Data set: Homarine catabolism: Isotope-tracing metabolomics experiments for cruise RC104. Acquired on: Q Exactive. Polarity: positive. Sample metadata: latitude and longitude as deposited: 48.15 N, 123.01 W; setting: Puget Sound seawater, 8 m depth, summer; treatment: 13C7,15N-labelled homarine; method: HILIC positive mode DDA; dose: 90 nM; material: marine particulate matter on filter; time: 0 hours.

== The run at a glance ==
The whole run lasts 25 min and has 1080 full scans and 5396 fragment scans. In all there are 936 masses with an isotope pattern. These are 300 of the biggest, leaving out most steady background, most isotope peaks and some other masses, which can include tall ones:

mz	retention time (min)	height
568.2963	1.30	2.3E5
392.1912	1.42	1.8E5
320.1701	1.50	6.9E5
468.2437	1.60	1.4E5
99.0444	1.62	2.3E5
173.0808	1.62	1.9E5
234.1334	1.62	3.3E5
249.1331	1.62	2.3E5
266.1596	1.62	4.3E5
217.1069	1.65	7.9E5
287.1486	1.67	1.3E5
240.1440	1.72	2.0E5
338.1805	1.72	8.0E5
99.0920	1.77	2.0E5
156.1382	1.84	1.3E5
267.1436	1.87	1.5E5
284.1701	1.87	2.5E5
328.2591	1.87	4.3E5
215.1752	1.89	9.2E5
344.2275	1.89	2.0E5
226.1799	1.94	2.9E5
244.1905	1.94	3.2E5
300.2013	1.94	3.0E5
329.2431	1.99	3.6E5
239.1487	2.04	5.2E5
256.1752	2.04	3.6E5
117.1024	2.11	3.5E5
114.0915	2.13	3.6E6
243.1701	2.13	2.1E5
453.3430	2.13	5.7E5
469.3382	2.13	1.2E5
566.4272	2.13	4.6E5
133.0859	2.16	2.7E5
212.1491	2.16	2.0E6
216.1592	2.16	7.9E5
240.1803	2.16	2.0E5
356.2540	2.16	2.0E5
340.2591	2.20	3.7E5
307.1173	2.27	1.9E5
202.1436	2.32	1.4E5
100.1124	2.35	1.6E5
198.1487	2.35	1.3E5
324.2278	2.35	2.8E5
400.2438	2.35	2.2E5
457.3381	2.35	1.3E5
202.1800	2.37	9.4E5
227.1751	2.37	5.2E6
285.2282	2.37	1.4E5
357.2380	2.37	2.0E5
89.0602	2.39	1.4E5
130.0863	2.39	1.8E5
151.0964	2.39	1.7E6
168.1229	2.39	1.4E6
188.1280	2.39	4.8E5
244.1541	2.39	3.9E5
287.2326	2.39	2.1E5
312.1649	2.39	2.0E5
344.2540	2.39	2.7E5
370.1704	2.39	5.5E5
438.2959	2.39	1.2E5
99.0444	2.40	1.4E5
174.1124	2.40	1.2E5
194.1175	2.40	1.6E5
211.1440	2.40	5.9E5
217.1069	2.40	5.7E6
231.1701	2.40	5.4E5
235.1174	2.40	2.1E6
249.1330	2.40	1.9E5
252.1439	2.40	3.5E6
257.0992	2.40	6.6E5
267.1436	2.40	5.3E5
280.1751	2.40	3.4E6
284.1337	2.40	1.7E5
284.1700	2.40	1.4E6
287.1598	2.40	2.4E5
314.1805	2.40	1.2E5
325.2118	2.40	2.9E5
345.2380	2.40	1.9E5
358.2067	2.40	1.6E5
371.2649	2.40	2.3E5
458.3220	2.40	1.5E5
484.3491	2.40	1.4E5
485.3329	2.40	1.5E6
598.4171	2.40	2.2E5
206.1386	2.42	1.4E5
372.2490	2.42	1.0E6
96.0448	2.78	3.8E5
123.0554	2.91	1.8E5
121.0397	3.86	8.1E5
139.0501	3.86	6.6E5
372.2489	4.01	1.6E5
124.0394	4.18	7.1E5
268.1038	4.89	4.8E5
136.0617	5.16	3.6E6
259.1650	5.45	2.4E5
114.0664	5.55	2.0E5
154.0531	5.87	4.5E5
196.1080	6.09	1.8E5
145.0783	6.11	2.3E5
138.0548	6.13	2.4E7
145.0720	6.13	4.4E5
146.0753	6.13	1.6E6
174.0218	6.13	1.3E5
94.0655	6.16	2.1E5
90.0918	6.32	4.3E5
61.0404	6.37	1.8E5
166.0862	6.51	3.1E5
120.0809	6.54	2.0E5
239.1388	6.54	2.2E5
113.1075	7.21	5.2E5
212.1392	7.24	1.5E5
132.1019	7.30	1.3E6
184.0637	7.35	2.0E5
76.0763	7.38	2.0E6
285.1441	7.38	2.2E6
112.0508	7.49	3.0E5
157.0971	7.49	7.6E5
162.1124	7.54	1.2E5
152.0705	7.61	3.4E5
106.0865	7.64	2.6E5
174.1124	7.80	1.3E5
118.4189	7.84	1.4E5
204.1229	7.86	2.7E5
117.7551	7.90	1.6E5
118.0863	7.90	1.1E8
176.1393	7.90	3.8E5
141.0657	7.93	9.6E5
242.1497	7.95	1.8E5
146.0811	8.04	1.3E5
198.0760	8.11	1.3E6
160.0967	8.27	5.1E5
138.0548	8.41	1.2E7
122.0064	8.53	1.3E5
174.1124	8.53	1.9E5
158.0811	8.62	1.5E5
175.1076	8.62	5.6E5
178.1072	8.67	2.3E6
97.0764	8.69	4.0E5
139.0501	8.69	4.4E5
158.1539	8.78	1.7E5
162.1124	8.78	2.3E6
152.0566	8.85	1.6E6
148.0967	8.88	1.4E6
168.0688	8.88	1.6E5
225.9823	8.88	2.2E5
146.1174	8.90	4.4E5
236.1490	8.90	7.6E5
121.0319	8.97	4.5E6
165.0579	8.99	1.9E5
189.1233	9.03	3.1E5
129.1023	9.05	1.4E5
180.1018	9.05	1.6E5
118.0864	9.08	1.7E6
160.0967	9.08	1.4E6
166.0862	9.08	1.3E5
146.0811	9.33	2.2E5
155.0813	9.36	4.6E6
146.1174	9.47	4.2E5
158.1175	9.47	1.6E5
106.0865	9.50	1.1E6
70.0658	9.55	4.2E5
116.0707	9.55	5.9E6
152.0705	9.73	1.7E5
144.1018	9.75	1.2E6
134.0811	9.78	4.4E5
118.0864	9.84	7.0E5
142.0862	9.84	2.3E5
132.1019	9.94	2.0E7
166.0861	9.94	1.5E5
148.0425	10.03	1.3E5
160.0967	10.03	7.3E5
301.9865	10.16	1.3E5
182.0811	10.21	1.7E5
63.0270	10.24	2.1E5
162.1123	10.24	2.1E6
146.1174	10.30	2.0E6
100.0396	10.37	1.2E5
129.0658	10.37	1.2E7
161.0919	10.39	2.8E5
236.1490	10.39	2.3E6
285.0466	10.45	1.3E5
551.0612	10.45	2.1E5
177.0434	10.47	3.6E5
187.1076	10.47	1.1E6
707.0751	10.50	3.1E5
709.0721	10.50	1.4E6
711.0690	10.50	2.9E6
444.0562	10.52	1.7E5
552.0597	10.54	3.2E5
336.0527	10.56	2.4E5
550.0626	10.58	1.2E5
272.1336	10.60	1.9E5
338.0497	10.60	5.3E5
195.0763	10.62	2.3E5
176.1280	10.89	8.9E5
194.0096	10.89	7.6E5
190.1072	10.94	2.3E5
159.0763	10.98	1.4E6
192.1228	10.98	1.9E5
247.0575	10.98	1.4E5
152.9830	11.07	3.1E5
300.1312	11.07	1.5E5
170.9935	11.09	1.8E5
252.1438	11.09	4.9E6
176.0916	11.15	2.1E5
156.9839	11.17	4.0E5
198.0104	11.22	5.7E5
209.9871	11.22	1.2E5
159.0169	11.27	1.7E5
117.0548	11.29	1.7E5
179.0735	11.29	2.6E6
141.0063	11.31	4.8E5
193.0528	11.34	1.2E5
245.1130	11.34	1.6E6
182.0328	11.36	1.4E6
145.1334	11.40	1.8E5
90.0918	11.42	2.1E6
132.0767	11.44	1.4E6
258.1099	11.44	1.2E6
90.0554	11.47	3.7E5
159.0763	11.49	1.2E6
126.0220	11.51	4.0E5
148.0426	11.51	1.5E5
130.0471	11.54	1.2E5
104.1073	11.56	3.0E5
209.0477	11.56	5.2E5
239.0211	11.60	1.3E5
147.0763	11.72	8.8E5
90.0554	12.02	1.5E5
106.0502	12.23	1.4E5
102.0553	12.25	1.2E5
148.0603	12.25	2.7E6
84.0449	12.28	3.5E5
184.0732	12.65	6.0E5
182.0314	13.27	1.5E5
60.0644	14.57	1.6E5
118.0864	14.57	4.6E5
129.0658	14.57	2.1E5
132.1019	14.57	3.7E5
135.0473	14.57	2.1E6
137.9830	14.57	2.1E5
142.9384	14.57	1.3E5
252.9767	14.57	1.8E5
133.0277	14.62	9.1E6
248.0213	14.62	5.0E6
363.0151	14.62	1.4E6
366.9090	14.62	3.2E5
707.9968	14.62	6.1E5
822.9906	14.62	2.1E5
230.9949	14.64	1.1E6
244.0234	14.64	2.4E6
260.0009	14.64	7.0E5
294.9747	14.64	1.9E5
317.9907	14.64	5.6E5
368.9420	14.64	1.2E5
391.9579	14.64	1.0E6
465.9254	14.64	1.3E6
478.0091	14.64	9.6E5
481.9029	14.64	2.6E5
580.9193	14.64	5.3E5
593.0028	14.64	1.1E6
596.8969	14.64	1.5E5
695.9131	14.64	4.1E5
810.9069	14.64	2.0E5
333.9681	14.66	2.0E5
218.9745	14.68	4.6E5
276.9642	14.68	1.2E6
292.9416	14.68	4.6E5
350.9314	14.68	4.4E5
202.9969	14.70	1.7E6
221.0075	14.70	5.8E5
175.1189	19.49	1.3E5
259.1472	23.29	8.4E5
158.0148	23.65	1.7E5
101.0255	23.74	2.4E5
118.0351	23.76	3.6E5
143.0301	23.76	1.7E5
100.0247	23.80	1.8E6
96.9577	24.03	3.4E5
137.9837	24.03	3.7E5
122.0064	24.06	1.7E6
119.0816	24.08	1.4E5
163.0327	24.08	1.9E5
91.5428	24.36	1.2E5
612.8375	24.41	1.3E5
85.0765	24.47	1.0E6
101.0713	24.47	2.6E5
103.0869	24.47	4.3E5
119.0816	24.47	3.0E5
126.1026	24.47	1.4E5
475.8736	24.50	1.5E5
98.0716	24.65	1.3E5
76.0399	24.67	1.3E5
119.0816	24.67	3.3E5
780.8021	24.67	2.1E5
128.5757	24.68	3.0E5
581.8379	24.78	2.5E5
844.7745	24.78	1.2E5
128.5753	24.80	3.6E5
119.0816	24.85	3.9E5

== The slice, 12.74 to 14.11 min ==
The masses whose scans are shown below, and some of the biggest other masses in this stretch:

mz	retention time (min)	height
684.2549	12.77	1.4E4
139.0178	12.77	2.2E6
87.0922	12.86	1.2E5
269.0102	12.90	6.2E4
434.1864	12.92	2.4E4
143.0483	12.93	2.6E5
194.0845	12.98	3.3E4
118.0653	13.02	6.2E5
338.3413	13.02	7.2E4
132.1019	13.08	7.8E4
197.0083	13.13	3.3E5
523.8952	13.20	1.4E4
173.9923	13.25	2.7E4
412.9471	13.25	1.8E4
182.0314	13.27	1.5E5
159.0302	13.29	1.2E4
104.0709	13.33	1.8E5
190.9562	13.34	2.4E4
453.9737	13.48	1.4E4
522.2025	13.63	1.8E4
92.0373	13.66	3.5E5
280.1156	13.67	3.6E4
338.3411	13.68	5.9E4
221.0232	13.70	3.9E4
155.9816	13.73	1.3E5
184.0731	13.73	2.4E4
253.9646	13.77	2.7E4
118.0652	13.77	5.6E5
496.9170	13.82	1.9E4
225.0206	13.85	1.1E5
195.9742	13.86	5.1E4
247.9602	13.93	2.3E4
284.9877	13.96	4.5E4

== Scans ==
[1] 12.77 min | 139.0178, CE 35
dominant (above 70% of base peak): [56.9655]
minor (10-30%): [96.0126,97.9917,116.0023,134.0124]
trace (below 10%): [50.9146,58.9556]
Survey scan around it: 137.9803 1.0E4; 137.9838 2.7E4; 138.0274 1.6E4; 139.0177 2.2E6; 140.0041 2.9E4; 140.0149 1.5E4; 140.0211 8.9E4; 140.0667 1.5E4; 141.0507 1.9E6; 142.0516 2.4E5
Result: Likely calcium adduct ion: CaC4H7N2O+. A better scan would help confirm this.

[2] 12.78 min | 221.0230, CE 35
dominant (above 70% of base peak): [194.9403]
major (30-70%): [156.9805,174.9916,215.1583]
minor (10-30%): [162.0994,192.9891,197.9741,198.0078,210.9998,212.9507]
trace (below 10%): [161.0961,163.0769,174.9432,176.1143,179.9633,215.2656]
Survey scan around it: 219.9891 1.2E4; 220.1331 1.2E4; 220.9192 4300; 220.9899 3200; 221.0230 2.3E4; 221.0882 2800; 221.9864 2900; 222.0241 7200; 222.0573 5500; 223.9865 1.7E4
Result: Reads as inorganic or metal-containing ion.

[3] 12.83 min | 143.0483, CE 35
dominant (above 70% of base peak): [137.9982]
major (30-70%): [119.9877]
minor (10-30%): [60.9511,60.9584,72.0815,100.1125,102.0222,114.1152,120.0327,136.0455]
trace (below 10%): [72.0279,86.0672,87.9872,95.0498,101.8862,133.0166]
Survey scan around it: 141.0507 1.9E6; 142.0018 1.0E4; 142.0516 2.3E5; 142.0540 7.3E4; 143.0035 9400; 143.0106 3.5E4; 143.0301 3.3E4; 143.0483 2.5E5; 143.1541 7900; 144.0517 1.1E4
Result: Small ions: 95.0498 C6H7O+.

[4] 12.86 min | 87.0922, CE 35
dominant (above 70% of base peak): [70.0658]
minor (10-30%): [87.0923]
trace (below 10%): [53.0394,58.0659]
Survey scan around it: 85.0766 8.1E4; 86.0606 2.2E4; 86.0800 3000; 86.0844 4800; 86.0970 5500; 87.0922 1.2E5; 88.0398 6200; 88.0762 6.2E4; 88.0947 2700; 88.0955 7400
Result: Likely formula C4H10N2 ([M+H]+, ion C4H11N2+).
Annotated peaks:
- 87.0923 = C4H11N2+ (precursor)
- 70.0658 = C4H8N+ (NH3 lost)

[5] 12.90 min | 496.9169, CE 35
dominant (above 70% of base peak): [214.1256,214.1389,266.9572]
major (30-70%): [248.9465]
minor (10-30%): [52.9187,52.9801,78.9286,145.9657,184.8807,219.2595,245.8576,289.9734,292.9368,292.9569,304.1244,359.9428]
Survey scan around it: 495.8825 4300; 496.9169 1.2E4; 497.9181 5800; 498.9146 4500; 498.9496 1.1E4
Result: Reads as inorganic or metal-containing ion. A better scan would help confirm this.

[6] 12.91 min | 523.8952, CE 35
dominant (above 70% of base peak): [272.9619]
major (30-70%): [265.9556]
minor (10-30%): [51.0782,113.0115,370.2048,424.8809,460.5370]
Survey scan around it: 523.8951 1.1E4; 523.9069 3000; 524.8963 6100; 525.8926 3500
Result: Reads as inorganic or metal-containing ion.

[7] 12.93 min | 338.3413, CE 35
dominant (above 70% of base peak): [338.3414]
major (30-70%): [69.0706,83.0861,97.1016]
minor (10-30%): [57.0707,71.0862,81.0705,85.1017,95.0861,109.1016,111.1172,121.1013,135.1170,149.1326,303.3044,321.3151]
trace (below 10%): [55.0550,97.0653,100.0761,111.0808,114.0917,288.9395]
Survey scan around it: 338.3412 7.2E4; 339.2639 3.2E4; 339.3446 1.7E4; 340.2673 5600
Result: Probably FA 22:1 amide, C22H43NO, as [M+H]+.
Annotated peaks:
- 338.3414 = C22H44NO+ (precursor)
- 321.3151 = C22H41O+ (NH3 lost)
- 149.1326 = C11H17+
- 135.1170 = C10H15+
- 121.1013 = C9H13+
- 114.0917 = C6H12NO+
- 111.1172 = C8H15+
- 111.0808 = C7H11O+
- 109.1016 = C8H13+
- 100.0761 = C5H10NO+
- 97.1016 = C7H13+
- 97.0653 = C6H9O+
- 95.0861 = C7H11+
- 85.1017 = C6H13+
- 83.0861 = C6H11+
- 81.0705 = C6H9+
- 71.0862 = C5H11+
- 69.0706 = C5H9+
- 57.0707 = C4H9+
- 55.0550 = C4H7+

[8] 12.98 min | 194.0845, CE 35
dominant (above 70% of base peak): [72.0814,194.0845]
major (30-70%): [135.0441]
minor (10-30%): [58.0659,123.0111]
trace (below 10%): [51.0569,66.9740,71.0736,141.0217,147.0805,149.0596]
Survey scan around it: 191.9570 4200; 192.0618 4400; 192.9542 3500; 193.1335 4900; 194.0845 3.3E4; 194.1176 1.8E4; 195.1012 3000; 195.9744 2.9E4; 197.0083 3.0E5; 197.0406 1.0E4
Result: Ion formula probably C7H16NO3S+.
Annotated peaks:
- 194.0845 = C7H16NO3S+ (precursor)
- 123.0111 = C3H7O3S+ (C4H9N lost)
- 72.0814 = C4H10N+
- 58.0659 = C3H8N+

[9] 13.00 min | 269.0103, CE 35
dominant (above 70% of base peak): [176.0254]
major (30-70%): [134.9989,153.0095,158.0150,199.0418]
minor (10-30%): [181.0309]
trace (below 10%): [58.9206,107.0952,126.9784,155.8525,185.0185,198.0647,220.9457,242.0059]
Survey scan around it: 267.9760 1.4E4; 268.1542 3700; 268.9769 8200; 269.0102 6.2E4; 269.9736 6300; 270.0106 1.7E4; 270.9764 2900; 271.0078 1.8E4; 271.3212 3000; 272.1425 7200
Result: Reads as metal adduct ion.

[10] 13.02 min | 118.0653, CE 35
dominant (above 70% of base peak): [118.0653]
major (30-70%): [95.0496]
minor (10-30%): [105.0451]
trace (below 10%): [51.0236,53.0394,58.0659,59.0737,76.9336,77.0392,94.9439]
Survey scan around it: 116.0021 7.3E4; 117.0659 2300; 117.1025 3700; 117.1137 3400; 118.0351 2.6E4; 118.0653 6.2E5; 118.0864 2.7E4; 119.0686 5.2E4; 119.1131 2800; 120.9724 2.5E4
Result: Ion formula probably C8H8N+.

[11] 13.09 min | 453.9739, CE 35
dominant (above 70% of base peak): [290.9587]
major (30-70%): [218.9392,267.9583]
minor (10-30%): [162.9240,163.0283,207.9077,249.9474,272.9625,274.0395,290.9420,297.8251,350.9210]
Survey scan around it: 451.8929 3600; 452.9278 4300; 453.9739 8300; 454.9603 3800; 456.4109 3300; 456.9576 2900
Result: Reads as inorganic or metal-containing ion.

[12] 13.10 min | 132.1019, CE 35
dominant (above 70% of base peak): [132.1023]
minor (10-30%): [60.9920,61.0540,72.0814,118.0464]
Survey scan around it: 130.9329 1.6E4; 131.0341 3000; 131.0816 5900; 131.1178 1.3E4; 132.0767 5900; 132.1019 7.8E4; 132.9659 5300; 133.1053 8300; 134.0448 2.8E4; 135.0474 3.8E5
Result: Ion formula C6H14NO2+; adduct and structure open.

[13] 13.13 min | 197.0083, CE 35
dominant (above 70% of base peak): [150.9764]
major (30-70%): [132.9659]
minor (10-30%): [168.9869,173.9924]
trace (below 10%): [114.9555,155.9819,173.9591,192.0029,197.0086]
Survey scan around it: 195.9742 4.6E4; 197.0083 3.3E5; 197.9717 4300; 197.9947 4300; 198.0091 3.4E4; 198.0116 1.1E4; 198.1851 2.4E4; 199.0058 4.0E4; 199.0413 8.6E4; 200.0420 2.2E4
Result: Reads as inorganic or metal-containing ion.

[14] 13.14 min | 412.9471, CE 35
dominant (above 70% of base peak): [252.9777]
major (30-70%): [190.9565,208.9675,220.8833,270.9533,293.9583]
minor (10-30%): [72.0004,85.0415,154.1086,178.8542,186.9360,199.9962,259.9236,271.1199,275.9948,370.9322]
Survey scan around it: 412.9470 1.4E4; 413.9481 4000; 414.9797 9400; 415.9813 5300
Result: Reads as inorganic or metal-containing ion.

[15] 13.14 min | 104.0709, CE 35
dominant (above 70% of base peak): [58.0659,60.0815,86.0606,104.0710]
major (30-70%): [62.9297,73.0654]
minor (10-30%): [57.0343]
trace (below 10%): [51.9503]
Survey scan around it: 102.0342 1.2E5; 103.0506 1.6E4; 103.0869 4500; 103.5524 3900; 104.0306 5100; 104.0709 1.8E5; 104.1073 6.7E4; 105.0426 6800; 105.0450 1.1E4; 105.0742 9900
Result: Likely 3-aminoisobutanoic acid, CC(CN)C(=O)O (C4H9NO2, [M+H]+). Class: Carboxylic acids and derivatives.
Annotated peaks:
- 104.0710 = C4H10NO2+ (precursor)
- 86.0606 = C4H8NO+ (H2O lost)
- 60.0815 = C3H10N+ (CO2 lost)
- 58.0659 = C3H8N+ (CH2O2 lost)
- 57.0343 = C3H5O+ (CH5NO lost)
Ranked candidates for C4H9NO2 [M+H]+:
- 0.70 3-aminoisobutanoic acid, CC(CN)C(=O)O
- 0.30 other

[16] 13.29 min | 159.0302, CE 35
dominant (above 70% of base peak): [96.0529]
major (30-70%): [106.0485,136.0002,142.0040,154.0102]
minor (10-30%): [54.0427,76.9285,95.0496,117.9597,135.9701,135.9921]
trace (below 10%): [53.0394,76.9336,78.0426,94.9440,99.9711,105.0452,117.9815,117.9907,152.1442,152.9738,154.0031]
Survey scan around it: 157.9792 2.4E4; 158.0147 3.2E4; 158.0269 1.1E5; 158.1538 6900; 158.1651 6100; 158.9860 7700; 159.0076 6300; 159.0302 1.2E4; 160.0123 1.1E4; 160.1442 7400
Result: Ion formula C6H8NO2S+; adduct and structure open. What was isolated is the M+1 isotope of that ion. The spectrum may be mixed.

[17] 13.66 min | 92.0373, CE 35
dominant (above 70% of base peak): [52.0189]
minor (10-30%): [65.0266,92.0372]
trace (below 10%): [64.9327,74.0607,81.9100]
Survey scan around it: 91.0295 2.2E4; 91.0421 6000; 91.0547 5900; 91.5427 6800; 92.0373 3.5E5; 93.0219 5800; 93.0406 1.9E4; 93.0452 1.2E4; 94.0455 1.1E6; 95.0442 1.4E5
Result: Losses from the precursor: HCN to 65.0266.

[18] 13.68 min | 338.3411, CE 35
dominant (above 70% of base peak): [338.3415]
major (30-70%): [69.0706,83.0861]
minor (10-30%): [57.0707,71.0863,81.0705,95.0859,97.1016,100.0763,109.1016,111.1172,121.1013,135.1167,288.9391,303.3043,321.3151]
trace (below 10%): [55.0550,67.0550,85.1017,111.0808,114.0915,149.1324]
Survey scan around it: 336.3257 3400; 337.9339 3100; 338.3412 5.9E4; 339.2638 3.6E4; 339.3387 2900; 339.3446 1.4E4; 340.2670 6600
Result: Probably FA 22:1 amide, C22H43NO, as [M+H]+.
Annotated peaks:
- 338.3415 = C22H44NO+ (precursor)
- 321.3151 = C22H41O+ (NH3 lost)
- 149.1324 = C11H17+
- 135.1167 = C10H15+
- 121.1013 = C9H13+
- 114.0915 = C6H12NO+
- 111.1172 = C8H15+
- 111.0808 = C7H11O+
- 109.1016 = C8H13+
- 100.0763 = C5H10NO+
- 97.1016 = C7H13+
- 95.0859 = C7H11+
- 85.1017 = C6H13+
- 83.0861 = C6H11+
- 81.0705 = C6H9+
- 71.0863 = C5H11+
- 69.0706 = C5H9+
- 67.0550 = C5H7+
- 57.0707 = C4H9+
- 55.0550 = C4H7+

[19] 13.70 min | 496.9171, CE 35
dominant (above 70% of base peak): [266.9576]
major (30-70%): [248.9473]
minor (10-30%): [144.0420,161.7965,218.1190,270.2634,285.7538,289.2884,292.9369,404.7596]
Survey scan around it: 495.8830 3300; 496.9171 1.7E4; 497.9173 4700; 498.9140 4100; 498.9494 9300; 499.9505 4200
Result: Reads as inorganic or metal-containing ion.

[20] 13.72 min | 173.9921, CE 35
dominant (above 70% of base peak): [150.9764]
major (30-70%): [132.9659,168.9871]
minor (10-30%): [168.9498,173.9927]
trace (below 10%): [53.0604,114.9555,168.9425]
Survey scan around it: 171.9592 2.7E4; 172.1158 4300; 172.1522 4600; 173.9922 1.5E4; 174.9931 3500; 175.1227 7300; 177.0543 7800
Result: Reads as inorganic or metal-containing ion.

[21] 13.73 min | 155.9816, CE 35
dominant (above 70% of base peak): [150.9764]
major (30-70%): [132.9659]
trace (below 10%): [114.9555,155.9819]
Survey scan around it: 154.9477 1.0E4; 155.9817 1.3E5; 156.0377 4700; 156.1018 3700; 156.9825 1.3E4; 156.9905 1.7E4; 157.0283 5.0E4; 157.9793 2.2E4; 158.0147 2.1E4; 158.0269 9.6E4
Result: Reads as inorganic or metal-containing ion.

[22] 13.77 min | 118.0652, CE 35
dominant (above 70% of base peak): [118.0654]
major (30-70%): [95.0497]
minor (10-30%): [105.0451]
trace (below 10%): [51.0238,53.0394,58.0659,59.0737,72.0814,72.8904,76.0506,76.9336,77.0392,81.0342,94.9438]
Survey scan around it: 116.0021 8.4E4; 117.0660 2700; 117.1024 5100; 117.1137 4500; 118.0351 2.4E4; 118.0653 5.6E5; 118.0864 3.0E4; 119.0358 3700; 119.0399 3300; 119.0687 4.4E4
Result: Ion formula probably C8H8N+.

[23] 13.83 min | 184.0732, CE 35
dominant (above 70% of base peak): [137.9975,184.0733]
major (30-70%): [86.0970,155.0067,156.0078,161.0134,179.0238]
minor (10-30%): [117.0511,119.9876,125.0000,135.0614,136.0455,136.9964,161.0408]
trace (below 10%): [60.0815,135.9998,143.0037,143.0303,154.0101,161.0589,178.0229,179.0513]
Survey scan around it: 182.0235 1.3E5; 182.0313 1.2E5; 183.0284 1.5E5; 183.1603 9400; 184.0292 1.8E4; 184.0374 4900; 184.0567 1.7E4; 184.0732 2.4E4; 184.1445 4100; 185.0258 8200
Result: Ion formula C5H15NO4P+; adduct and structure open. A better scan would help confirm this. Much of the strong signal is not assigned to this ion. The spectrum may be mixed.

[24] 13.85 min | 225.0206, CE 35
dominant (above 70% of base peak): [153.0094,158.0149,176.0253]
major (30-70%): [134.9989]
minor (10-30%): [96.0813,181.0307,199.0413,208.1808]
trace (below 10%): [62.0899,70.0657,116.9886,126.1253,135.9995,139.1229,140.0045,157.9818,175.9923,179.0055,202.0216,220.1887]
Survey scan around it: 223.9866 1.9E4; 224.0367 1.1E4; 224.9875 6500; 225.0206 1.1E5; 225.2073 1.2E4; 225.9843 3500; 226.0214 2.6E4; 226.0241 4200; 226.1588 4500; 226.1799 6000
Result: Losses from the precursor: CO2 to 181.0307.

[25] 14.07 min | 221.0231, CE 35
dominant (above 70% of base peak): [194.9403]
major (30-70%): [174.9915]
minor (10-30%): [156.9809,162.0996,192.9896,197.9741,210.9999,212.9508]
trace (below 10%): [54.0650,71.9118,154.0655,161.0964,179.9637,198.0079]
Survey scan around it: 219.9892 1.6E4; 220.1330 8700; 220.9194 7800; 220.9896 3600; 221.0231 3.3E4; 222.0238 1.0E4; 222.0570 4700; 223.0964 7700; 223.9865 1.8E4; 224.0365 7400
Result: Reads as inorganic or metal-containing ion.

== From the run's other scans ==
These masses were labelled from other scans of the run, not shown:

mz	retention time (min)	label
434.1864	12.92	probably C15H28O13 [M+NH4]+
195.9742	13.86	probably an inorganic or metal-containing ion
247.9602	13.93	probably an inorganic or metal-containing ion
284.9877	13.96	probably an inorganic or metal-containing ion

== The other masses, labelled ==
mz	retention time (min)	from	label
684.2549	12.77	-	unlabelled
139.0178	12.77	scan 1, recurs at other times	probably a calcium adduct ion (perhaps background, or a peak's tail)
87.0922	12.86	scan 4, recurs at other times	probably C4H10N2 [M+H]+ (perhaps background, or a peak's tail)
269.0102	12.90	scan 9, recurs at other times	probably a metal adduct ion (perhaps background, or a peak's tail)
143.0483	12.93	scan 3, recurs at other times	unlabelled (perhaps background, or a peak's tail)
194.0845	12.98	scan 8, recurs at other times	tentatively C7H16NO3S+ (perhaps background, or a peak's tail)
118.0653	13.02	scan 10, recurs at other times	tentatively C8H8N+ (perhaps background, or a peak's tail)
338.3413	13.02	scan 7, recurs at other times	likely FA 22:1 amide, C22H43NO [M+H]+, usually a lab contaminant (perhaps background, or a peak's tail)
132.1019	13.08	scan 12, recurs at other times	probably C6H14NO2+ (perhaps background, or a peak's tail)
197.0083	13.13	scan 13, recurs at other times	probably an inorganic or metal-containing ion (perhaps background, or a peak's tail)
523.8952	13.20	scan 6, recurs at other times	probably an inorganic or metal-containing ion (perhaps background, or a peak's tail)
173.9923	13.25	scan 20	probably an inorganic or metal-containing ion
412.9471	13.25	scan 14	probably an inorganic or metal-containing ion
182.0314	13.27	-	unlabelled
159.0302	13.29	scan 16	perhaps an isotope peak of C6H8NO2S+
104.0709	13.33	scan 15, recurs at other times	likely 3-aminoisobutanoic acid, C4H9NO2 [M+H]+ (perhaps background, or a peak's tail)
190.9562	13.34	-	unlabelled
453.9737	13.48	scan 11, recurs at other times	probably an inorganic or metal-containing ion (perhaps background, or a peak's tail)
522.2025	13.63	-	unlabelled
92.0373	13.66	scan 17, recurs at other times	unlabelled (perhaps background, or a peak's tail)
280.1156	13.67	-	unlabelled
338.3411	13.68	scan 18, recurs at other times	likely FA 22:1 amide, C22H43NO [M+H]+, usually a lab contaminant (perhaps background, or a peak's tail)
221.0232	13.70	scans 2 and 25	probably an inorganic or metal-containing ion
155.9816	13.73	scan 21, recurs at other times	probably an inorganic or metal-containing ion (perhaps background, or a peak's tail)
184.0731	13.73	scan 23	probably C5H15NO4P+ (the spectrum may be mixed)
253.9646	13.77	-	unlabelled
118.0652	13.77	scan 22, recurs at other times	tentatively C8H8N+ (perhaps background, or a peak's tail)
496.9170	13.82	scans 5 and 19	probably an inorganic or metal-containing ion
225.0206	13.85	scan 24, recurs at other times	unlabelled (perhaps background, or a peak's tail)